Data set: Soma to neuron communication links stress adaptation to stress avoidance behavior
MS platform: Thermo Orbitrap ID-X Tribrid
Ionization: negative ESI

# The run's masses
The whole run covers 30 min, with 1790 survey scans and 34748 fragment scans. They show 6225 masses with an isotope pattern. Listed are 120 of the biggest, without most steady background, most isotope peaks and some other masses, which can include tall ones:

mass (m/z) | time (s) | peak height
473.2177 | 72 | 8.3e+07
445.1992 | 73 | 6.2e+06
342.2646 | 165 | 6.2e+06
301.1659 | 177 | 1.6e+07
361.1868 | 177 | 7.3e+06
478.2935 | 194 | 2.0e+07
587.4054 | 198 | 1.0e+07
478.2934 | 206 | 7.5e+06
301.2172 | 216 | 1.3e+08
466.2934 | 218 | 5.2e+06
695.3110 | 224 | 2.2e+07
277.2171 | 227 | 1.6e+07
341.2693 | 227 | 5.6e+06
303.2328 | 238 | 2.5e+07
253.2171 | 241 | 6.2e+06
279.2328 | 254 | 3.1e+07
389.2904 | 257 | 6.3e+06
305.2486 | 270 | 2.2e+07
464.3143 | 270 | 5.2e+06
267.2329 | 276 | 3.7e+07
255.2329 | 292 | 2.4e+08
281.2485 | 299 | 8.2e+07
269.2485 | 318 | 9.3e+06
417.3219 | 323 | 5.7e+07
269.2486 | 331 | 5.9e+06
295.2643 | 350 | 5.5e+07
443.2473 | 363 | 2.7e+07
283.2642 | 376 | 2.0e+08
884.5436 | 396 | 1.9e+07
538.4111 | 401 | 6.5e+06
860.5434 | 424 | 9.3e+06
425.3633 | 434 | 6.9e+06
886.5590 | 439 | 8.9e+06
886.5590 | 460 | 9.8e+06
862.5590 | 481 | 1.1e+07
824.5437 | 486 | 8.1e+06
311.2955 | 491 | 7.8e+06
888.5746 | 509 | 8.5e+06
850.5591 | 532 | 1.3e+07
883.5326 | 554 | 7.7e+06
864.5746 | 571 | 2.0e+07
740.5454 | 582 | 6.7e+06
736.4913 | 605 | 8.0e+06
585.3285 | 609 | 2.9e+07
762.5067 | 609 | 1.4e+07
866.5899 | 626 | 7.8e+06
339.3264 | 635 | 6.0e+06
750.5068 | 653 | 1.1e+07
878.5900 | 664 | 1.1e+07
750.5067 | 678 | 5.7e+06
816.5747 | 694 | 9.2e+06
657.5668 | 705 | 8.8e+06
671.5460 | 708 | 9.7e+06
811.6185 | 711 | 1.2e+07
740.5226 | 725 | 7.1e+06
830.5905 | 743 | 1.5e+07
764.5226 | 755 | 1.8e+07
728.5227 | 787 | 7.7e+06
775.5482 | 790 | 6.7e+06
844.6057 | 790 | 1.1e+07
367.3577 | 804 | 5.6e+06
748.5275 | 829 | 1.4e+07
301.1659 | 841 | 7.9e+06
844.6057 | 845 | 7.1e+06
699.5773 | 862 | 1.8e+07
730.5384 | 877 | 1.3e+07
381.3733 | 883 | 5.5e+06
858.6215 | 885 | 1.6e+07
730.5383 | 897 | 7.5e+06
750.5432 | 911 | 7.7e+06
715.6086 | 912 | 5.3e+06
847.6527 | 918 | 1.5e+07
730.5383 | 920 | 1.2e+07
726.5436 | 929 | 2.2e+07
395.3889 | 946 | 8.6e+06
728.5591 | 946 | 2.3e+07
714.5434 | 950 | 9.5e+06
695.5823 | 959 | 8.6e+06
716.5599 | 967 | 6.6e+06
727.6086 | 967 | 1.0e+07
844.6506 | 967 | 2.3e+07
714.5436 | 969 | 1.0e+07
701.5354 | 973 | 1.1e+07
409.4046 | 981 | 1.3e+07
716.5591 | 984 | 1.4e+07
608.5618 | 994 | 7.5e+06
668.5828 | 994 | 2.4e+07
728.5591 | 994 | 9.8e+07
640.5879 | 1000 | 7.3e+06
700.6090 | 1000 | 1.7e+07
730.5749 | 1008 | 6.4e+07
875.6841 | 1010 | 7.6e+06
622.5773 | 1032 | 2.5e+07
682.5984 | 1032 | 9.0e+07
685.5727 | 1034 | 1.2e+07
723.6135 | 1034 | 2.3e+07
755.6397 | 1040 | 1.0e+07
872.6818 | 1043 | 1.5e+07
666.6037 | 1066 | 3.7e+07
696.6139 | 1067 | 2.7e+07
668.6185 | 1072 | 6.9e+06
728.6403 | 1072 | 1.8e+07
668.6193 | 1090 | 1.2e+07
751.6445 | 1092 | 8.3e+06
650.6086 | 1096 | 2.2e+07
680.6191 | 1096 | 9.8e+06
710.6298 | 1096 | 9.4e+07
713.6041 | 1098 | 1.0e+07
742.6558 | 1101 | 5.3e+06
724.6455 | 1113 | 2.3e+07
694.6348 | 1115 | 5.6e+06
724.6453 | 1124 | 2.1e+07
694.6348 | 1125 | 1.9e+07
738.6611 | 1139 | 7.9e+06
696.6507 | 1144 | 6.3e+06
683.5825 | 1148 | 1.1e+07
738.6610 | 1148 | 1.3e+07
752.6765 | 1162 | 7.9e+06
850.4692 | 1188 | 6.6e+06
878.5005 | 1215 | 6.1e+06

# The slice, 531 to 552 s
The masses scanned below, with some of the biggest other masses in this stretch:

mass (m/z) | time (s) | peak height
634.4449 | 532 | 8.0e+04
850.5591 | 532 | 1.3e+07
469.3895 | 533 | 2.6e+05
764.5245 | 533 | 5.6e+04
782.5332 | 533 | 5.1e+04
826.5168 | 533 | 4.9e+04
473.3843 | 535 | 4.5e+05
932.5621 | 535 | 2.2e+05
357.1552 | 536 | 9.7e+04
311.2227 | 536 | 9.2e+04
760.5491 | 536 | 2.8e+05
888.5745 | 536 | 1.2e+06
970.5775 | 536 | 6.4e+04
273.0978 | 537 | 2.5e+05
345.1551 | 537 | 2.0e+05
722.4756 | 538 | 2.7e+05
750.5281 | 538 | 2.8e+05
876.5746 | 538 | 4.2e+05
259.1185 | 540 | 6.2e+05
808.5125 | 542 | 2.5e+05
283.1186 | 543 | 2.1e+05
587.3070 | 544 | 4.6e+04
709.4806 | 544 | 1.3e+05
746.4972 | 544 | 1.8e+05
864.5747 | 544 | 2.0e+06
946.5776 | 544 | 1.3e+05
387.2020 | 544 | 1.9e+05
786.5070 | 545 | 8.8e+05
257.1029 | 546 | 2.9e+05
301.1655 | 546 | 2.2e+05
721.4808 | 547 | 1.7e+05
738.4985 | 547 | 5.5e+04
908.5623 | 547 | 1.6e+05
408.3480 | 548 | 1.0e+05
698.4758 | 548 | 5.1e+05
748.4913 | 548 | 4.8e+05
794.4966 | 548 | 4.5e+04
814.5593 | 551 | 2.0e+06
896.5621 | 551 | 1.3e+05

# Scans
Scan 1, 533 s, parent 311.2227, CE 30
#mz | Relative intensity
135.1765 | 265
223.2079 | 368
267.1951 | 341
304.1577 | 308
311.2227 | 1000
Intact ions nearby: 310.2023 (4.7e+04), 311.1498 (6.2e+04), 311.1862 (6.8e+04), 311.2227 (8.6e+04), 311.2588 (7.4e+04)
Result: Ion formula C18H31O4-; adduct and structure open. This scan alone may not settle the call. The spectrum may be mixed.

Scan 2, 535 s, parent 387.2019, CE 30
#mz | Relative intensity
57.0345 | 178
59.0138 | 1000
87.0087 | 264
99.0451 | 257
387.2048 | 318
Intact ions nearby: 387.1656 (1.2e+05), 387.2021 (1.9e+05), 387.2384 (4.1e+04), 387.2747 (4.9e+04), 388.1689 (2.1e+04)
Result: Ion formula C19H31O8-; adduct and structure open.
Peak formulas, by exact mass: 387.2048 C19H31O8- (precursor); 99.0451 C5H7O2-; 87.0087 C3H3O3-; 59.0138 C2H3O2-; 57.0345 C3H5O-

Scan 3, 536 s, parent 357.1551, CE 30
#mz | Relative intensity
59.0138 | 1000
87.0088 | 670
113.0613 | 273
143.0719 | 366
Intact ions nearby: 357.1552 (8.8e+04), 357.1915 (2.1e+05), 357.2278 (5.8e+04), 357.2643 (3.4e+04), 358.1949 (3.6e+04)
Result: Ion formula C17H25O8-; adduct and structure open.
Peak formulas, by exact mass: 143.0719 C7H11O3-; 113.0613 C6H9O2-; 87.0088 C3H3O3-; 59.0138 C2H3O2-

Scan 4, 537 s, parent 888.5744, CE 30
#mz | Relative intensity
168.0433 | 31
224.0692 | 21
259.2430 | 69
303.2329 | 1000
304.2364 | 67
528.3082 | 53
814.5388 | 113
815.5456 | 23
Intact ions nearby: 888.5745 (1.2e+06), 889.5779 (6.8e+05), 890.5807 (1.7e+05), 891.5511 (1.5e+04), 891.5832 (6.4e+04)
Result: Fragments are those of a phosphatidylcholine. Mass fits PC 20:4_20:4, C48H80NO8P, as [M+CH3COO]-.
Peak formulas, by exact mass: 814.5388 C47H77NO8P- (C3H6O2 lost); 528.3082 C27H47NO7P-; 303.2329 C20H31O2-; 259.2430 C19H31-

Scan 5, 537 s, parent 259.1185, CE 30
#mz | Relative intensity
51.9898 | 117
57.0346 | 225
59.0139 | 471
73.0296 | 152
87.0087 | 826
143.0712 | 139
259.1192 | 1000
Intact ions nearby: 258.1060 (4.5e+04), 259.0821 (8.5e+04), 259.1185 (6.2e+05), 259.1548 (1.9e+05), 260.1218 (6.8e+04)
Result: Ion formula C12H19O6-; adduct and structure open.
Peak formulas, by exact mass: 259.1192 C12H19O6- (precursor); 143.0712 C7H11O3-; 87.0087 C3H3O3-; 73.0296 C3H5O2-; 59.0139 C2H3O2-; 57.0346 C3H5O-

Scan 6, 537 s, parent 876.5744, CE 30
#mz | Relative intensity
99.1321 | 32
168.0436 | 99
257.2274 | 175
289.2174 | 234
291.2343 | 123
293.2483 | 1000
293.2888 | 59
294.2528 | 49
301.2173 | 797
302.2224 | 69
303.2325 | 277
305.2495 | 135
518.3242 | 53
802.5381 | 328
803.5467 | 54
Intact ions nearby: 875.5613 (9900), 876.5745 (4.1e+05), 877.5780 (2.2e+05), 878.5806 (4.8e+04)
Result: The fragments point to phosphatidylcholine: PC 19:2_20:5, C47H80NO8P, [M+CH3COO]-.
Peak formulas, by exact mass: 802.5381 C46H77NO8P- (C3H6O2 lost); 518.3242 C26H49NO7P-; 303.2325 C20H31O2-; 301.2173 C20H29O2-; 293.2483 C19H33O2-; 289.2174 C19H29O2-; 257.2274 C19H29-; 168.0436 C4H11NO4P-

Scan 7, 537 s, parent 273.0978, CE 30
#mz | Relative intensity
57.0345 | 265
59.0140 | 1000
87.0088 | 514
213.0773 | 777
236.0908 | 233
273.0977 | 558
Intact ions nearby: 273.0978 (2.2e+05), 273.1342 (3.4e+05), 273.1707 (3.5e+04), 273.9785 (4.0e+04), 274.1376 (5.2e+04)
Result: Ion formula C12H17O7-; adduct and structure open.
Peak formulas, by exact mass: 273.0977 C12H17O7- (precursor); 213.0773 C10H13O5- (C2H4O2 lost); 87.0088 C3H3O3-; 59.0140 C2H3O2-; 57.0345 C3H5O-

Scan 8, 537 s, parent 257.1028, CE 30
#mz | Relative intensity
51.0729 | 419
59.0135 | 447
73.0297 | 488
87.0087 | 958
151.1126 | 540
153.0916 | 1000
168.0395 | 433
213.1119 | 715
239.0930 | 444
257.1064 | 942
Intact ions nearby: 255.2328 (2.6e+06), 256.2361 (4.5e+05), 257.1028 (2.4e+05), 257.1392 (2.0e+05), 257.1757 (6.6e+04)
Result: Ion formula C12H17O6-; adduct and structure open.
Peak formulas, by exact mass: 239.0930 C12H15O5- (H2O lost); 153.0916 C9H13O2-; 151.1126 C10H15O-; 87.0087 C3H3O3-; 73.0297 C3H5O2-; 59.0135 C2H3O2-

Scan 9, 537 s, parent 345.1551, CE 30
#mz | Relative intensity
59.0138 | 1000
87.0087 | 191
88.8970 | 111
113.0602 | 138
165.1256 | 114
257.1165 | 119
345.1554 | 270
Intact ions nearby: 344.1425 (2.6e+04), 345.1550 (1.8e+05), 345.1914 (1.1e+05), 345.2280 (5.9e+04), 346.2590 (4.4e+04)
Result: Ion formula C16H25O8-; adduct and structure open.
Peak formulas, by exact mass: 345.1554 C16H25O8- (precursor); 113.0602 C6H9O2-; 87.0087 C3H3O3-; 59.0138 C2H3O2-

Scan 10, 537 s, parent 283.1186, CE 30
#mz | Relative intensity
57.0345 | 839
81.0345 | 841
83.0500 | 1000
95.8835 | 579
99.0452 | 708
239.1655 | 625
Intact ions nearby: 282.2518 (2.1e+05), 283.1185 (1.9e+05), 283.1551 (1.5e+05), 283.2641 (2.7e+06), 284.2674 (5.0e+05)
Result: Ion formula C14H19O6-; adduct and structure open.
Peak formulas, by exact mass: 99.0452 C5H7O2-; 83.0500 C5H7O-; 81.0345 C5H5O-; 57.0345 C3H5O-
Ranked candidates for C14H20O6 [M-H]-: Clonostachydiol, CC1CCC(O)C=CC(=O)OC(C)C(O)C=CC(=O)O1, p=0.18; 10-epi-colletodiol, CC1CC=CC(=O)OC(C)CC(O)C(O)C=CC(=O)O1, p=0.04; something else, p=0.78

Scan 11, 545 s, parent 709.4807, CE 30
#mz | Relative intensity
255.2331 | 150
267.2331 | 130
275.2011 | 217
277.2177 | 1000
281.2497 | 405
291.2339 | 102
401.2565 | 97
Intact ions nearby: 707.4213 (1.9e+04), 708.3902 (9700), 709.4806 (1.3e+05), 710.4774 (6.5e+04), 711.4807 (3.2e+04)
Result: Likely formula C40H71O8P ([M-H]-, ion C40H70O8P-). Likely class: Glycerophospholipids.
Peak formulas, by exact mass: 277.2177 C18H29O2-; 275.2011 C18H27O2-; 267.2331 C17H31O2-; 255.2331 C16H31O2-

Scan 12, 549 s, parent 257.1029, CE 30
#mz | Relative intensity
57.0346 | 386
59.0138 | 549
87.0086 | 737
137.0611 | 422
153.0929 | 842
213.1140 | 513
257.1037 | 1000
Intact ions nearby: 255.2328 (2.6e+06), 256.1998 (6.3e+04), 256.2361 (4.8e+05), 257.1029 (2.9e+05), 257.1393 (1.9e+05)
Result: Ion formula C12H17O6-; adduct and structure open.
Peak formulas, by exact mass: 257.1037 C12H17O6- (precursor); 213.1140 C11H17O4- (CO2 lost); 153.0929 C9H13O2-; 137.0611 C8H9O2-; 87.0086 C3H3O3-; 59.0138 C2H3O2-; 57.0346 C3H5O-

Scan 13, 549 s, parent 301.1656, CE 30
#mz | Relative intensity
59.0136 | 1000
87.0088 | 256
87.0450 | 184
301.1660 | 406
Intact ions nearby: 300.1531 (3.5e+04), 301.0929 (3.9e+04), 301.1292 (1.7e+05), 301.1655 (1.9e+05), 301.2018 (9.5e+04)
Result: Ion formula C15H25O6-; adduct and structure open.
Peak formulas, by exact mass: 301.1660 C15H25O6- (precursor); 87.0450 C4H7O2-; 87.0088 C3H3O3-; 59.0136 C2H3O2-

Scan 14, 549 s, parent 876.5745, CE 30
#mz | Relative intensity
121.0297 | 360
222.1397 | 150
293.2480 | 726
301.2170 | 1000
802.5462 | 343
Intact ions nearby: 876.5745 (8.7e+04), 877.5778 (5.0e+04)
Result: Ion formula C49H83NO10P-; adduct and structure open. Likely class: Glycerophospholipids.
Peak formulas, by exact mass: 301.2170 C20H29O2-; 293.2480 C19H33O2-; 121.0297 C7H5O2-

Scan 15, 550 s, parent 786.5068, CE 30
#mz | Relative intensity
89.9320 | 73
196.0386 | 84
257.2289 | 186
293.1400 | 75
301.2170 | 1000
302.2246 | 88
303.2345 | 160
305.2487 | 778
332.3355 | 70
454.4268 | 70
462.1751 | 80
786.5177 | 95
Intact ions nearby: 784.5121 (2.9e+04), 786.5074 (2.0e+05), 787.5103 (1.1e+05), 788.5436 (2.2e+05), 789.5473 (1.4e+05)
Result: Level 3: PE 20:3_20:5 | C45H74NO8P | [M-H]-.
Peak formulas, by exact mass: 454.4268 C28H56NO3-; 305.2487 C20H33O2-; 301.2170 C20H29O2-; 293.1400 C16H21O5-; 196.0386 C5H11NO5P-

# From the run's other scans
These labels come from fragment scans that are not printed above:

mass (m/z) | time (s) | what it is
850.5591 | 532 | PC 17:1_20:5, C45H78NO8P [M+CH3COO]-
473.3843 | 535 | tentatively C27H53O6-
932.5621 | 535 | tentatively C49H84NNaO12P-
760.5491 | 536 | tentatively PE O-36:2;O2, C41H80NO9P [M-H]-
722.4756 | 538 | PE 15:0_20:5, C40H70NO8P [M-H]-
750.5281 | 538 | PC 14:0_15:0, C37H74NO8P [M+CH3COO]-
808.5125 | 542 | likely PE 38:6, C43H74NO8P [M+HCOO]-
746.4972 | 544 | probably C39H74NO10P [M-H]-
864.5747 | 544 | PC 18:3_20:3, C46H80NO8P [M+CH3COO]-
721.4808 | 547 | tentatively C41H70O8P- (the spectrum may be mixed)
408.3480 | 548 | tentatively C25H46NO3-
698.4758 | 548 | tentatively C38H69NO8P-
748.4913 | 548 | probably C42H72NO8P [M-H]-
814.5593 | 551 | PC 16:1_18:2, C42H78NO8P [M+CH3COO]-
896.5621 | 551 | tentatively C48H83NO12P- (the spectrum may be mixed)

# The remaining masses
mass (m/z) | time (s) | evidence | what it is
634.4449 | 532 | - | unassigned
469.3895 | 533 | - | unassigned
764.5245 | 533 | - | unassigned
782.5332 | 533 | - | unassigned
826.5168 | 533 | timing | probably [M+Cl]- of the molecule that gives 850.5591 (PC 17:1_20:5)
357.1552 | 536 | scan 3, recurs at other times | C17H25O8- (perhaps background, or a peak's tail)
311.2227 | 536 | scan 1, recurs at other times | probably C18H31O4- (the spectrum may be mixed) (perhaps background, or a peak's tail)
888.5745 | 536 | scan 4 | PC 20:4_20:4, C48H80NO8P [M+CH3COO]-
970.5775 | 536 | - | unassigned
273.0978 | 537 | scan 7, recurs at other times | C12H17O7- (perhaps background, or a peak's tail)
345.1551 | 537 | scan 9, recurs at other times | C16H25O8- (perhaps background, or a peak's tail)
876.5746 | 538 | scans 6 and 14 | PC 19:2_20:5, C47H80NO8P [M+CH3COO]-
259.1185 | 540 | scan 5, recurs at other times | C12H19O6- (perhaps background, or a peak's tail)
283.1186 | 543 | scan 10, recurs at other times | C14H19O6- (perhaps background, or a peak's tail)
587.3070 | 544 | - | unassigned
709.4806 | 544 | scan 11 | probably C40H71O8P [M-H]-
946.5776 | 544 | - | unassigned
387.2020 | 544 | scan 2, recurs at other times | C19H31O8- (perhaps background, or a peak's tail)
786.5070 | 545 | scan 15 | PE 20:3_20:5, C45H74NO8P [M-H]-
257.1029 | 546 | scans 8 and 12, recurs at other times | C12H17O6- (perhaps background, or a peak's tail)
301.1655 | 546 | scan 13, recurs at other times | C15H25O6- (perhaps background, or a peak's tail)
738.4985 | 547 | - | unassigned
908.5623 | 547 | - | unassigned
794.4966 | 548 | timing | probably [M+HCOO]- of the molecule that gives 748.4913 (C42H72NO8P)

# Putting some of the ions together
- At 532 s, 2 masses probably come from one molecule, PC 17:1_20:5 (C45H78NO8P): 850.5591 [M+CH3COO]- and 826.5168 [M+Cl]-.
- At 548 s, 2 masses probably come from one molecule, C42H72NO8P: 748.4913 [M-H]- and 794.4966 [M+HCOO]-.